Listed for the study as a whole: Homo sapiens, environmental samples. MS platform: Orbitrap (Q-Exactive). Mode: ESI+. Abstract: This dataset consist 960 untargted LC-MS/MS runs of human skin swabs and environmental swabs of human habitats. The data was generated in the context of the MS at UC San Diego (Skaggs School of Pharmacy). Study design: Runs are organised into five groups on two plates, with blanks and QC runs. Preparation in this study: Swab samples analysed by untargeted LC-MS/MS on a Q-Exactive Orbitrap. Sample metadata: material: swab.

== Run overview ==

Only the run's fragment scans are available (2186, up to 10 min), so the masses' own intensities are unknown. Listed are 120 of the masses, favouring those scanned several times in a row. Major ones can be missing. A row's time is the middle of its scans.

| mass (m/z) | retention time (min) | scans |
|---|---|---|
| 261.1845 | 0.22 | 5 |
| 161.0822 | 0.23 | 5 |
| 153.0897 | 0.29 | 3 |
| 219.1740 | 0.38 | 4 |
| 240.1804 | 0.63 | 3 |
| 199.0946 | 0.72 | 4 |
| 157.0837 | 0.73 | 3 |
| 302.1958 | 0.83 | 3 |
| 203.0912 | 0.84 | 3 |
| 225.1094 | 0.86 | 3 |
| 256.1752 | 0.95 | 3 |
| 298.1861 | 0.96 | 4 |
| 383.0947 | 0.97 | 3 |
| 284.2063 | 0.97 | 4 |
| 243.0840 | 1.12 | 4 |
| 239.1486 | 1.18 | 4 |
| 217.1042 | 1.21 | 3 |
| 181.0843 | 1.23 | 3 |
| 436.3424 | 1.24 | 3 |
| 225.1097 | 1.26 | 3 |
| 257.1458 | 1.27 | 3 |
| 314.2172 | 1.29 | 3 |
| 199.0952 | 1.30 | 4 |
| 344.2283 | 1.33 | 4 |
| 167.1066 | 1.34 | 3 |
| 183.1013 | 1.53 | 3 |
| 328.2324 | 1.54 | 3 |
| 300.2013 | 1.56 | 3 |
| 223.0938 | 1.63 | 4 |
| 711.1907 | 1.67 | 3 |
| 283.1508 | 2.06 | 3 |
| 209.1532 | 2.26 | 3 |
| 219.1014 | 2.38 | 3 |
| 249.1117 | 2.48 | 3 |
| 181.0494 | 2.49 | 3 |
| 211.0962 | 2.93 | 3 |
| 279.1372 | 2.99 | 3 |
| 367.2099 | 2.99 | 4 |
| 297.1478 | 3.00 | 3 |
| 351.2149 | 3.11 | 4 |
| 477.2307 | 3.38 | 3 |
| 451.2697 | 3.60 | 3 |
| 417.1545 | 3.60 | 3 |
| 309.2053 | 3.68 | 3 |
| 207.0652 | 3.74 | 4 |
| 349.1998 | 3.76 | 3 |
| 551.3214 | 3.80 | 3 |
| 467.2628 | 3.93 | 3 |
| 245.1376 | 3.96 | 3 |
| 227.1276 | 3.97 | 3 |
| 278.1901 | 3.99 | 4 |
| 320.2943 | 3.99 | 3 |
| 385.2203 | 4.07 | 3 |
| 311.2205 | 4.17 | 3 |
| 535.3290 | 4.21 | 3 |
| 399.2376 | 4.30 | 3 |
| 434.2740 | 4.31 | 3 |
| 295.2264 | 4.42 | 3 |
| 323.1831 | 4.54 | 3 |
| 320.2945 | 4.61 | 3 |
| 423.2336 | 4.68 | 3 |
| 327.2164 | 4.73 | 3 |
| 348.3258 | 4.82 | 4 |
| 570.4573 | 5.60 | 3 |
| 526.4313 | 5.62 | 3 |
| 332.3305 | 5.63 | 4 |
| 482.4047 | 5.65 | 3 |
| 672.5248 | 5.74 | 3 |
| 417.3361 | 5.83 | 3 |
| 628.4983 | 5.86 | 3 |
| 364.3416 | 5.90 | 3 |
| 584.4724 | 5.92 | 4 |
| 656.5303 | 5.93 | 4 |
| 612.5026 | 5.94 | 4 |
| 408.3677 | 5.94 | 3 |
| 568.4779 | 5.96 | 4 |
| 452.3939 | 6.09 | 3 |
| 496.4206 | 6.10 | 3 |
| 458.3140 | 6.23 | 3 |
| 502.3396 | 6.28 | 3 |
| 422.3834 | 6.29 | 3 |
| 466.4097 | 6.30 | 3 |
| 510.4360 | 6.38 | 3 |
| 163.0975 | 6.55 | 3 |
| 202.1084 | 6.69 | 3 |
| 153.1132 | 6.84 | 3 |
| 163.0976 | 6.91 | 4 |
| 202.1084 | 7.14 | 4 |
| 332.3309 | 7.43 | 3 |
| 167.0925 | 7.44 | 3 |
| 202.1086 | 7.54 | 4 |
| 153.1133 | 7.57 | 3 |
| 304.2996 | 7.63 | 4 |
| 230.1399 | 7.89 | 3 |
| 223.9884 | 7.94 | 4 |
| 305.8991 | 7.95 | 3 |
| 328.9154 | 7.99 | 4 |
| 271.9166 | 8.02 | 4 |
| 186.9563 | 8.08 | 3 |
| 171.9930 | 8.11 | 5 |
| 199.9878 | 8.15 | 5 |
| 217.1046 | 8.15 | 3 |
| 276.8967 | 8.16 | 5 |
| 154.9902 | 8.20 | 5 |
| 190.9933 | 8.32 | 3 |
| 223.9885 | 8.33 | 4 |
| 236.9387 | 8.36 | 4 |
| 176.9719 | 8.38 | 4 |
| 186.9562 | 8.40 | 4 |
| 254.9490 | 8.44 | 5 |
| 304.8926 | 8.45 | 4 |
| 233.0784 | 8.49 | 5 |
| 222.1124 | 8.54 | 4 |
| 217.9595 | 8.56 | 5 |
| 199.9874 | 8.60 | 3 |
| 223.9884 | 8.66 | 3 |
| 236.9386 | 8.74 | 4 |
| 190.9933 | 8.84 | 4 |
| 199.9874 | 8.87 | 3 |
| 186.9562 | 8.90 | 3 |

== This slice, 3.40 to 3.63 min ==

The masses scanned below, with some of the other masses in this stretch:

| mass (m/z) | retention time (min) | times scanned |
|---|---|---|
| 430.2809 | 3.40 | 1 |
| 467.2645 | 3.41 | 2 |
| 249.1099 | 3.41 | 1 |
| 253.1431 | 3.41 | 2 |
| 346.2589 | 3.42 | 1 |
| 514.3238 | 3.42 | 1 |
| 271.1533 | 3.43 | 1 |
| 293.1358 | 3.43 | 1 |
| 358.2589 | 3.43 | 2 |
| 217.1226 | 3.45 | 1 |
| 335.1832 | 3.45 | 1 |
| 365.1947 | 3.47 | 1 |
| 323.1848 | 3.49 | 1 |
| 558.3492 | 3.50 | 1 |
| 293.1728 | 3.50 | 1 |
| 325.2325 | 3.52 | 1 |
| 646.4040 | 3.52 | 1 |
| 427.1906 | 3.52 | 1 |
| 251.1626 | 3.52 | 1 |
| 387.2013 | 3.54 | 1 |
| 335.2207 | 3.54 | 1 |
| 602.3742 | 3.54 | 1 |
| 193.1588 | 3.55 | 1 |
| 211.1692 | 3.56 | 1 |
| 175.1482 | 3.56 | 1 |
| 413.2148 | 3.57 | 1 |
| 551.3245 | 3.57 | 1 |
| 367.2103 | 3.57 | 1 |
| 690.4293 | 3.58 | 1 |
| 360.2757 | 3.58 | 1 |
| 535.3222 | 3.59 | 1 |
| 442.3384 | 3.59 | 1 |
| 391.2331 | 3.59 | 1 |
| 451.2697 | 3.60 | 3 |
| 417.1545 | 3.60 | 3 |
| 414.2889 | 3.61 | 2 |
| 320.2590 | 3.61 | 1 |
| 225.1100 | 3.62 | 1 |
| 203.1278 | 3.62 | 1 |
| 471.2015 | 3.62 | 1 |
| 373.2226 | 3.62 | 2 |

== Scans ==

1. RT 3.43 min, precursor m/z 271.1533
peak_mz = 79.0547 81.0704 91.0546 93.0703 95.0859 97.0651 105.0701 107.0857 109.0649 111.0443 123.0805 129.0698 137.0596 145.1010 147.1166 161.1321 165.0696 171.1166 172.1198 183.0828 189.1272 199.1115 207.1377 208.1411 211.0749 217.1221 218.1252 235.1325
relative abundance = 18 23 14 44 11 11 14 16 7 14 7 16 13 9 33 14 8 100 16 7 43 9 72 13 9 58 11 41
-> The ion is C14H23O5+. (p = 0.99).
Peak assignments:
  79.0547: C6H7+
  81.0704: C6H9+
  91.0546: C7H7+
  93.0703: C7H9+
  95.0859: C7H11+
  97.0651: C6H9O+
  105.0701: C8H9+
  107.0857: C8H11+
  109.0649: C7H9O+
  111.0443: C6H7O2+
  123.0805: C8H11O+
  129.0698: C10H9+
  137.0596: C8H9O2+
  145.1010: C11H13+
  147.1166: C11H15+
  161.1321: C12H17+
  171.1166: C13H15+
  189.1272: C13H17O+
  199.1115: C14H15O+
  207.1377: C13H19O2+ (loss of CH2O2 + H2O)
  217.1221: C14H17O2+ (loss of 3 H2O)
  235.1325: C14H19O3+ (loss of 2 H2O)

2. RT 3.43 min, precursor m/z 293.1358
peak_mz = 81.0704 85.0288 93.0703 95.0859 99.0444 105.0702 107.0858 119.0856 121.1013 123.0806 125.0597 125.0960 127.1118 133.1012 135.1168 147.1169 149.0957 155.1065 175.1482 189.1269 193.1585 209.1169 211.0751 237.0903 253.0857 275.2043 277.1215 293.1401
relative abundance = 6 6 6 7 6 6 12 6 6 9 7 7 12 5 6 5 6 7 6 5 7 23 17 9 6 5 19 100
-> Fragments with one fitting formula: 147.1169 C11H15+, 135.1168 C10H15+, 127.1118 C8H15O+, 123.0806 C8H11O+, 121.1013 C9H13+, 119.0856 C9H11+, 107.0858 C8H11+, 105.0702 C8H9+, 99.0444 C5H7O2+, 95.0859 C7H11+, 93.0703 C7H9+, 85.0288 C4H5O2+, 81.0704 C6H9+. No confident formula. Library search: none.

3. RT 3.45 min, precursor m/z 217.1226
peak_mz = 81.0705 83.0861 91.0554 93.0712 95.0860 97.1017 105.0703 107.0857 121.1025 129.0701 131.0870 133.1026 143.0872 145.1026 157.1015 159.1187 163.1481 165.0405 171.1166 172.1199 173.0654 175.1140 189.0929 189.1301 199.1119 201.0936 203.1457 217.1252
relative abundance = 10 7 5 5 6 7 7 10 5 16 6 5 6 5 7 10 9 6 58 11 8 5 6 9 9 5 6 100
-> Losses from the precursor: H2O to 199.1119, CH2O2 to 171.1166, C2H4O2 to 157.1015. Formula candidates: C14H17O2+, score 0.94. Assuming C14H17O2+: assigned product ions: 199.1119 C14H15O+, 171.1166 C13H15+, 157.1015 C12H13+, 129.0701 C10H9+, 107.0857 C8H11+, 105.0703 C8H9+, 97.1017 C7H13+, 95.0860 C7H11+, 83.0861 C6H11+, 81.0705 C6H9+. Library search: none.

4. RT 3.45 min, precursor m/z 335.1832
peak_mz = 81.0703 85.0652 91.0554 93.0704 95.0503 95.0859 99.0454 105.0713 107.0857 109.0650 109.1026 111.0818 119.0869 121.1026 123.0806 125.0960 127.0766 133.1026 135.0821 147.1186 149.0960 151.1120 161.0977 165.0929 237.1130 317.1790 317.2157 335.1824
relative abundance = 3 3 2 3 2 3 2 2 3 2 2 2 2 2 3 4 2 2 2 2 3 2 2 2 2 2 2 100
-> Tentative composition C17H28NaO5+. This scan alone may not settle the call.

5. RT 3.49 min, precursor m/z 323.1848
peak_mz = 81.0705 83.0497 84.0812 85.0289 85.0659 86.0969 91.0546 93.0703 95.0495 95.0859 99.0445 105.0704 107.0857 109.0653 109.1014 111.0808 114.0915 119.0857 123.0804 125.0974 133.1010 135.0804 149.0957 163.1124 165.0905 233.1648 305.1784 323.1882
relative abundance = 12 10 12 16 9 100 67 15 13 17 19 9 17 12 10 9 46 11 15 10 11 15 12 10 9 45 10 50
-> Fragments with one fitting formula: 163.1124 C11H15O+, 119.0857 C9H11+, 114.0915 C6H12NO+, 111.0808 C7H11O+, 109.1014 C8H13+, 109.0653 C7H9O+, 107.0857 C8H11+, 105.0704 C8H9+, 99.0445 C5H7O2+, 95.0859 C7H11+, 95.0495 C6H7O+, 93.0703 C7H9+, 91.0546 C7H7+, 86.0969 C5H12N+, 85.0289 C4H5O2+, 84.0812 C5H10N+, 83.0497 C5H7O+, 81.0705 C6H9+. No confident formula. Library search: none.

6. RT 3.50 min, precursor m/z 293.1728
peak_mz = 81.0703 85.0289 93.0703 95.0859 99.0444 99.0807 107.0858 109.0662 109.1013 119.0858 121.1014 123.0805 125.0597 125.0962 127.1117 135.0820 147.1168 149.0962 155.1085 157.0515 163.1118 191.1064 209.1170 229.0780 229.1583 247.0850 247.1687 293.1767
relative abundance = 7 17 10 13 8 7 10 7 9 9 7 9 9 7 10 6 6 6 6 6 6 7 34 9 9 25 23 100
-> Likely formula C17H24O4 ([M+H]+, ion C17H25O4+). This scan alone may not settle the call. (p = 0.78).
Peak assignments:
  81.0703: C6H9+
  85.0289: C4H5O2+
  93.0703: C7H9+
  95.0859: C7H11+
  99.0444: C5H7O2+
  99.0807: C6H11O+
  107.0858: C8H11+
  109.1013: C8H13+
  119.0858: C9H11+
  121.1014: C9H13+
  123.0805: C8H11O+
  125.0597: C7H9O2+
  125.0962: C8H13O+
  127.1117: C8H15O+
  147.1168: C11H15+
  149.0962: C10H13O+
  163.1118: C11H15O+
  191.1064: C12H15O2+
  209.1170: C12H17O3+ (loss of C5H8O)
  229.1583: C16H21O+ (loss of CH2O2 + H2O)
  247.1687: C16H23O2+ (loss of CH2O2)
  293.1767: C17H25O4+ precursor

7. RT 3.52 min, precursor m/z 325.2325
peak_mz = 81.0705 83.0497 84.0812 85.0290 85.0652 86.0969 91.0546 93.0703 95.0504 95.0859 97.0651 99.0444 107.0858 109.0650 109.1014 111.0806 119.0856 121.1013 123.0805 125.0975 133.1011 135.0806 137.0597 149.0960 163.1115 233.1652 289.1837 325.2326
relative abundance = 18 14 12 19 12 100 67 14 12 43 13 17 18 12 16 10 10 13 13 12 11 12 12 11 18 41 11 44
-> Fragments with one fitting formula: 135.0806 C9H11O+, 123.0805 C8H11O+, 121.1013 C9H13+, 119.0856 C9H11+, 111.0806 C7H11O+, 109.1014 C8H13+, 109.0650 C7H9O+, 107.0858 C8H11+, 99.0444 C5H7O2+, 97.0651 C6H9O+, 95.0859 C7H11+, 93.0703 C7H9+, 91.0546 C7H7+, 86.0969 C5H12N+, 85.0652 C5H9O+, 85.0290 C4H5O2+, 84.0812 C5H10N+, 83.0497 C5H7O+, 81.0705 C6H9+. No confident formula. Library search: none.

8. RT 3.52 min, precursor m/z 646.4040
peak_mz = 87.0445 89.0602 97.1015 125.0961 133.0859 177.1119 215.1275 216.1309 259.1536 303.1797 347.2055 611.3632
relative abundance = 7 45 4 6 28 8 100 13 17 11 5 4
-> Likely formula C29H56O14 ([M+NH4]+, ion C29H60NO14+). (p = 0.97).
Chance of each structure for C29H56O14 [M+NH4]+:
  O=C(O)CCCCCCCC(=O)OCCOCCOCCOCCOCCOCCOCCOCCOCCOCCO (in silico) 16%
  other 84%
Peak assignments:
  87.0445: C4H7O2+
  89.0602: C4H9O2+
  97.1015: C7H13+
  125.0961: C8H13O+
  177.1119: C8H17O4+
  215.1275: C11H19O4+
  259.1536: C13H23O5+
  303.1797: C15H27O6+
  347.2055: C17H31O7+
  611.3632: C29H55O13+ (loss of H2O + NH3)

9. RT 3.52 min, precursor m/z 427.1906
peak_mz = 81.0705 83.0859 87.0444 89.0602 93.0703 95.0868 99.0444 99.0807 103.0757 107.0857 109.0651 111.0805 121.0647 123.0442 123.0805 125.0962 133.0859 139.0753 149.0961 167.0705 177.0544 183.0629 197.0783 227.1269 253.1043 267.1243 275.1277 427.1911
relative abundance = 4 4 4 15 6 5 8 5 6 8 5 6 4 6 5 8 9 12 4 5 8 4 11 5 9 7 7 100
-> Fragments with one fitting formula: 125.0962 C8H13O+, 123.0805 C8H11O+, 123.0442 C7H7O2+, 111.0805 C7H11O+, 109.0651 C7H9O+, 107.0857 C8H11+, 103.0757 C5H11O2+, 99.0807 C6H11O+, 99.0444 C5H7O2+, 93.0703 C7H9+, 89.0602 C4H9O2+, 87.0444 C4H7O2+, 83.0859 C6H11+, 81.0705 C6H9+. No confident formula. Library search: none.

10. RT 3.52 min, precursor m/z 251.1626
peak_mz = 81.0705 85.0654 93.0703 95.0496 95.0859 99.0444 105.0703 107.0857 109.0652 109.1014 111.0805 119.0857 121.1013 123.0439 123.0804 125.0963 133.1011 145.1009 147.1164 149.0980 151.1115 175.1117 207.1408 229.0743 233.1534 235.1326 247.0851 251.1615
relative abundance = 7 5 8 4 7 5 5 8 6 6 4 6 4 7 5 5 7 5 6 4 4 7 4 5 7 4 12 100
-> Losses from the precursor: H2O to 233.1534. Fragments with one fitting formula: 147.1164 C11H15+, 145.1009 C11H13+, 125.0963 C8H13O+, 121.1013 C9H13+, 119.0857 C9H11+, 111.0805 C7H11O+, 109.1014 C8H13+, 109.0652 C7H9O+, 107.0857 C8H11+, 105.0703 C8H9+, 99.0444 C5H7O2+, 95.0859 C7H11+, 93.0703 C7H9+, 85.0654 C5H9O+, 81.0705 C6H9+. No confident formula. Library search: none.

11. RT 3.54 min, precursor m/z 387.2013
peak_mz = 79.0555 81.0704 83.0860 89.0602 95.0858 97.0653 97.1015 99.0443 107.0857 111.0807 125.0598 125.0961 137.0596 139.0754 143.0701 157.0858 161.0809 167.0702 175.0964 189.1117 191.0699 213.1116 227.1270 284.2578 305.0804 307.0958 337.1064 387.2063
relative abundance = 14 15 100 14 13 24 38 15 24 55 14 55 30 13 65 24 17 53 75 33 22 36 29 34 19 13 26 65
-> Formula candidates: C19H31O8+, score 0.77. Assuming C19H31O8+: peaks explained: 227.1270 C12H19O4+, 213.1116 C11H17O4+, 191.0699 C11H11O3+, 189.1117 C9H17O4+, 175.0964 C8H15O4+, 167.0702 C9H11O3+, 161.0809 C7H13O4+, 157.0858 C8H13O3+, 143.0701 C7H11O3+, 139.0754 C8H11O2+, 137.0596 C8H9O2+, 125.0961 C8H13O+, 125.0598 C7H9O2+, 111.0807 C7H11O+, 107.0857 C8H11+, 99.0443 C5H7O2+, 97.1015 C7H13+, 97.0653 C6H9O+, 95.0858 C7H11+, 89.0602 C4H9O2+, 83.0860 C6H11+, 81.0704 C6H9+. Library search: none.

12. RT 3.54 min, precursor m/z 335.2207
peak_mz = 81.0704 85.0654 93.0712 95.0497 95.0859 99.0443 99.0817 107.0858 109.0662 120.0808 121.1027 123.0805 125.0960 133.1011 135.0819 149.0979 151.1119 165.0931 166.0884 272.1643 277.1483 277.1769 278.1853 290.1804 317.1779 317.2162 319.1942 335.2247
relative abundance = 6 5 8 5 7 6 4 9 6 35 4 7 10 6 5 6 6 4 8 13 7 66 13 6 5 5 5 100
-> Fragments with one fitting formula: 151.1119 C10H15O+, 123.0805 C8H11O+, 120.0808 C8H10N+, 107.0858 C8H11+, 99.0443 C5H7O2+, 95.0859 C7H11+, 95.0497 C6H7O+, 85.0654 C5H9O+, 81.0704 C6H9+. No confident formula. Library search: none.

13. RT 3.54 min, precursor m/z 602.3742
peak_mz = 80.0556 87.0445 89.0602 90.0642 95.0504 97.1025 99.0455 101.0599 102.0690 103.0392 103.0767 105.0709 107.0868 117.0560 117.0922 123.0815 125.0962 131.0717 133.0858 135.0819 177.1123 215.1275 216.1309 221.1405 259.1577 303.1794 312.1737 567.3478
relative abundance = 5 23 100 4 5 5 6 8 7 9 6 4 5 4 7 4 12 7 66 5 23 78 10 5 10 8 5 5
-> Tentative composition C27H56NO13+. (p = 0.66).
Chance of each structure for C27H52O13 [M+NH4]+:
  O=C(O)CCCCCCCC(=O)OCCOCCOCCOCCOCCOCCOCCOCCOCCO (in silico) 6%
  C#CCOCCOCCOCCOCCOCCOCCOCCOCCOCCOCCOCCOCCO 5%
  other 89%
Peak assignments:
  87.0445: C4H7O2+
  89.0602: C4H9O2+
  101.0599: C5H9O2+
  103.0392: C4H7O3+
  105.0709: C8H9+
  123.0815: C8H11O+
  125.0962: C8H13O+
  177.1123: C8H17O4+
  215.1275: C11H19O4+
  303.1794: C15H27O6+
  312.1737: C23H22N+

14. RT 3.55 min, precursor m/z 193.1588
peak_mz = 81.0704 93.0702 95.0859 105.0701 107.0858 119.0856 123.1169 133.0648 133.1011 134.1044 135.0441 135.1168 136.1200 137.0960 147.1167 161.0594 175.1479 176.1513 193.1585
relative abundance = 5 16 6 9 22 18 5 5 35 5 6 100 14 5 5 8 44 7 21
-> Likely formula C13H20O ([M+H]+, ion C13H21O+). (p = 0.80).
Chance of each structure for C13H20O [M+H]+:
  Ionone, CC(=O)C=CC1C(C)=CCCC1(C)C 10%
  1-(3-methyl-6-prop-1-en-2-ylcyclohex-2-en-1-yl)propan-2-one, C=C(C)C1CCC(C)=CC1CC(C)=O 5%
  pseudoionone, CC(=O)C=CC=C(C)CCC=C(C)C 4%
  other 81%
Peak assignments:
  81.0704: C6H9+
  93.0702: C7H9+
  95.0859: C7H11+ (loss of C6H10O)
  105.0701: C8H9+ (loss of C5H12O)
  107.0858: C8H11+ (loss of C5H10O)
  119.0856: C9H11+ (loss of C4H10O)
  123.1169: C9H15+ (loss of C4H6O)
  135.1168: C10H15+ (loss of C3H6O)
  137.0960: C9H13O+ (loss of C4H8)
  147.1167: C11H15+ (loss of C2H6O)
  175.1479: C13H19+ (loss of H2O)
  193.1585: C13H21O+ precursor

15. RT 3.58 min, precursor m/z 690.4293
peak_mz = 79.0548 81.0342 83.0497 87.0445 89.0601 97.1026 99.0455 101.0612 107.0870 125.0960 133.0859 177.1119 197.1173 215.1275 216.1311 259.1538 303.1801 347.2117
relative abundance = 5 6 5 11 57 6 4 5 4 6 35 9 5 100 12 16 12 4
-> Likely formula C31H60O15 ([M+NH4]+, ion C31H64NO15+). (p = 0.94).
Chance of each structure for C31H60O15 [M+NH4]+:
  O=C(O)CCCCCCCC(=O)OCCOCCOCCOCCOCCOCCOCCOCCOCCOCCOCCO (in silico) 20%
  other 80%
Peak assignments:
  79.0548: C6H7+
  81.0342: C5H5O+
  83.0497: C5H7O+
  87.0445: C4H7O2+
  89.0601: C4H9O2+
  125.0960: C8H13O+
  177.1119: C8H17O4+
  197.1173: C11H17O3+
  215.1275: C11H19O4+
  259.1538: C13H23O5+
  303.1801: C15H27O6+

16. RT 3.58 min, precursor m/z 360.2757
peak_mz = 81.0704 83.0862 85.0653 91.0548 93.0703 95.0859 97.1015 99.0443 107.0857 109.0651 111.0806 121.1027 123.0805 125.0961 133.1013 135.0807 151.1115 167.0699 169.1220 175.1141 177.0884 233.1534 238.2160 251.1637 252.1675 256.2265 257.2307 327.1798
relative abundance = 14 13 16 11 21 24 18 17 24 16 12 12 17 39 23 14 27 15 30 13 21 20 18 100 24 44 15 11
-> Fragments with one fitting formula: 135.0807 C9H11O+, 123.0805 C8H11O+, 111.0806 C7H11O+, 109.0651 C7H9O+, 107.0857 C8H11+, 99.0443 C5H7O2+, 97.1015 C7H13+, 95.0859 C7H11+, 93.0703 C7H9+, 91.0548 C7H7+, 85.0653 C5H9O+, 83.0862 C6H11+, 81.0704 C6H9+. Formula candidates: C19H38NO5+, score 0.20. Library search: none.

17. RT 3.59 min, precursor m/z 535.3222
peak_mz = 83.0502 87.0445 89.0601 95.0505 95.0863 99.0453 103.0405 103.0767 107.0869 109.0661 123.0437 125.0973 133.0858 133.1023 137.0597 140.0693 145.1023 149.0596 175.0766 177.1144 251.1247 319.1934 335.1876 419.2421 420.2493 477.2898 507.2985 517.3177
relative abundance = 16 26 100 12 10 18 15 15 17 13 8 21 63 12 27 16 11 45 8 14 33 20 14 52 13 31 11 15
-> Fragments with one fitting formula: 95.0863 C7H11+, 89.0601 C4H9O2+, 87.0445 C4H7O2+. No confident formula. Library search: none.

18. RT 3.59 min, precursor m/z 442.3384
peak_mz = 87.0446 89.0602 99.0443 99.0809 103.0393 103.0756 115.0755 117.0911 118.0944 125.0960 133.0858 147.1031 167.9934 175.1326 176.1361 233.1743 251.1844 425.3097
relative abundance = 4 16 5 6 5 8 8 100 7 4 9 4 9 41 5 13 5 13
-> Likely PPG (7), CC(O)COC(C)COC(C)COC(C)COC(C)COC(C)COC(C)CO or a close isomer (C21H44O8, [M+NH4]+). (p = 0.79). Likely class: Organooxygen compounds.
Chance of each structure for C21H44O8 [M+NH4]+:
  PPG (7), CC(O)COC(C)COC(C)COC(C)COC(C)COC(C)COC(C)CO 43%
  OCCCOCCCOCCCOCCCOCCCOCCCOCCCO 10%
  CC(O)COCC(C)OCC(C)OCC(C)OCC(C)OCC(C)OCC(C)O 7%
  other 40%
Peak assignments:
  87.0446: C4H7O2+
  89.0602: C4H9O2+
  99.0443: C5H7O2+
  99.0809: C6H11O+
  103.0393: C4H7O3+
  103.0756: C5H11O2+
  115.0755: C6H11O2+
  117.0911: C6H13O2+
  125.0960: C8H13O+
  175.1326: C9H19O3+
  233.1743: C12H25O4+
  251.1844: C12H27O5+
  425.3097: C21H45O8+ (loss of NH3)

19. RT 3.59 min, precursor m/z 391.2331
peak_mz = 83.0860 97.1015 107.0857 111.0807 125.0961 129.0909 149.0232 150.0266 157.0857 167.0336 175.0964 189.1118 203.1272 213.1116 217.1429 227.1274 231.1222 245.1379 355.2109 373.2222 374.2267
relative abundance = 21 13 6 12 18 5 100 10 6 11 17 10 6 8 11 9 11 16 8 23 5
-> Tentative composition C19H35O8+.
Peak assignments:
  83.0860: C6H11+
  97.1015: C7H13+
  107.0857: C8H11+
  111.0807: C7H11O+
  125.0961: C8H13O+
  129.0909: C7H13O2+
  149.0232: C8H5O3+
  157.0857: C8H13O3+
  167.0336: C8H7O4+
  175.0964: C8H15O4+
  189.1118: C9H17O4+
  203.1272: C10H19O4+
  213.1116: C11H17O4+
  217.1429: C11H21O4+
  227.1274: C12H19O4+
  231.1222: C11H19O5+
  245.1379: C12H21O5+
  355.2109: C19H31O6+ (loss of 2 H2O)
  373.2222: C19H33O7+ (loss of H2O)

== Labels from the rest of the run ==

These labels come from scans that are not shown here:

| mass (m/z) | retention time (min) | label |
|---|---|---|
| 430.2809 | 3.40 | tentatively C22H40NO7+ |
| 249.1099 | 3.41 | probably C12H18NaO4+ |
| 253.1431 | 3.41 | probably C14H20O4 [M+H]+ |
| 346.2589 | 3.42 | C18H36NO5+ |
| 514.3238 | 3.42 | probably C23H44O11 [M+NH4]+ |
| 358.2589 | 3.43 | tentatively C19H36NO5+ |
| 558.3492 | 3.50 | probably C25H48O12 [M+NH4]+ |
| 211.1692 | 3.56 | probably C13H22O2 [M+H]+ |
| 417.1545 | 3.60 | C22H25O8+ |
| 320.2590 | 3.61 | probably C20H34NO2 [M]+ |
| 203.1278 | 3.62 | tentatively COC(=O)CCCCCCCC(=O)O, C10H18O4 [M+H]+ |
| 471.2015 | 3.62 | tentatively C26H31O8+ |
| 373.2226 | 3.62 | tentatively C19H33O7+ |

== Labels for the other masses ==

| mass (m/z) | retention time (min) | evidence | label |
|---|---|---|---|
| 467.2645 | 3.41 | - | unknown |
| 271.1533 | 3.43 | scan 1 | C14H23O5+ |
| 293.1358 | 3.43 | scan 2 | unknown |
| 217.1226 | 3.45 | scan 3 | unknown |
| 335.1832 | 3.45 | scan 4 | tentatively C17H28NaO5+ |
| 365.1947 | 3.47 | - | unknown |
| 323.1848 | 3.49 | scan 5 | unknown |
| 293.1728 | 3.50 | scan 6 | probably C17H24O4 [M+H]+ |
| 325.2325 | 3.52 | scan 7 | unknown |
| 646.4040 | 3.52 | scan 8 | probably C29H56O14 [M+NH4]+ |
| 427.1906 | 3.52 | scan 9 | unknown |
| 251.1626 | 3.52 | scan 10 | unknown |
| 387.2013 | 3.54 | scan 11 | unknown |
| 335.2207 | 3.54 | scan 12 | unknown |
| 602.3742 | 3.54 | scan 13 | tentatively C27H56NO13+ |
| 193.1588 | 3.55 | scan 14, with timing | probably [M+H-H2O]+ of the molecule that gives 211.1692 (C13H22O2) |
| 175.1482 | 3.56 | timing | probably [M+H-2H2O]+ of the molecule that gives 211.1692 (C13H22O2) |
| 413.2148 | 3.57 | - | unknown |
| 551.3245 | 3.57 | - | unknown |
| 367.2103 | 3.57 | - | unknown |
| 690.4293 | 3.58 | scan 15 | probably C31H60O15 [M+NH4]+ |
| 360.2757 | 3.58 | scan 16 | unknown |
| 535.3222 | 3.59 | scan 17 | unknown |
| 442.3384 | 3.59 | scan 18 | likely PPG (7) or an isomer, C21H44O8 [M+NH4]+, usually a lab contaminant |
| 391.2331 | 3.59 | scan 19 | tentatively C19H35O8+ |
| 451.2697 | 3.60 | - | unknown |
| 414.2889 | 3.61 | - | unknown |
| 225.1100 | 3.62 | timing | probably [M+Na]+ of the molecule that gives 203.1278 (tentatively COC(=O)CCCCCCCC(=O)O) |

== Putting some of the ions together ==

- At 3.56 min, 3 masses probably come from one molecule, C13H22O2: 211.1692 [M+H]+, 193.1588 [M+H-H2O]+ and 175.1482 [M+H-2H2O]+.
- At 3.62 min, 2 masses probably come from one molecule, tentatively COC(=O)CCCCCCCC(=O)O (C10H18O4): 203.1278 [M+H]+ and 225.1100 [M+Na]+.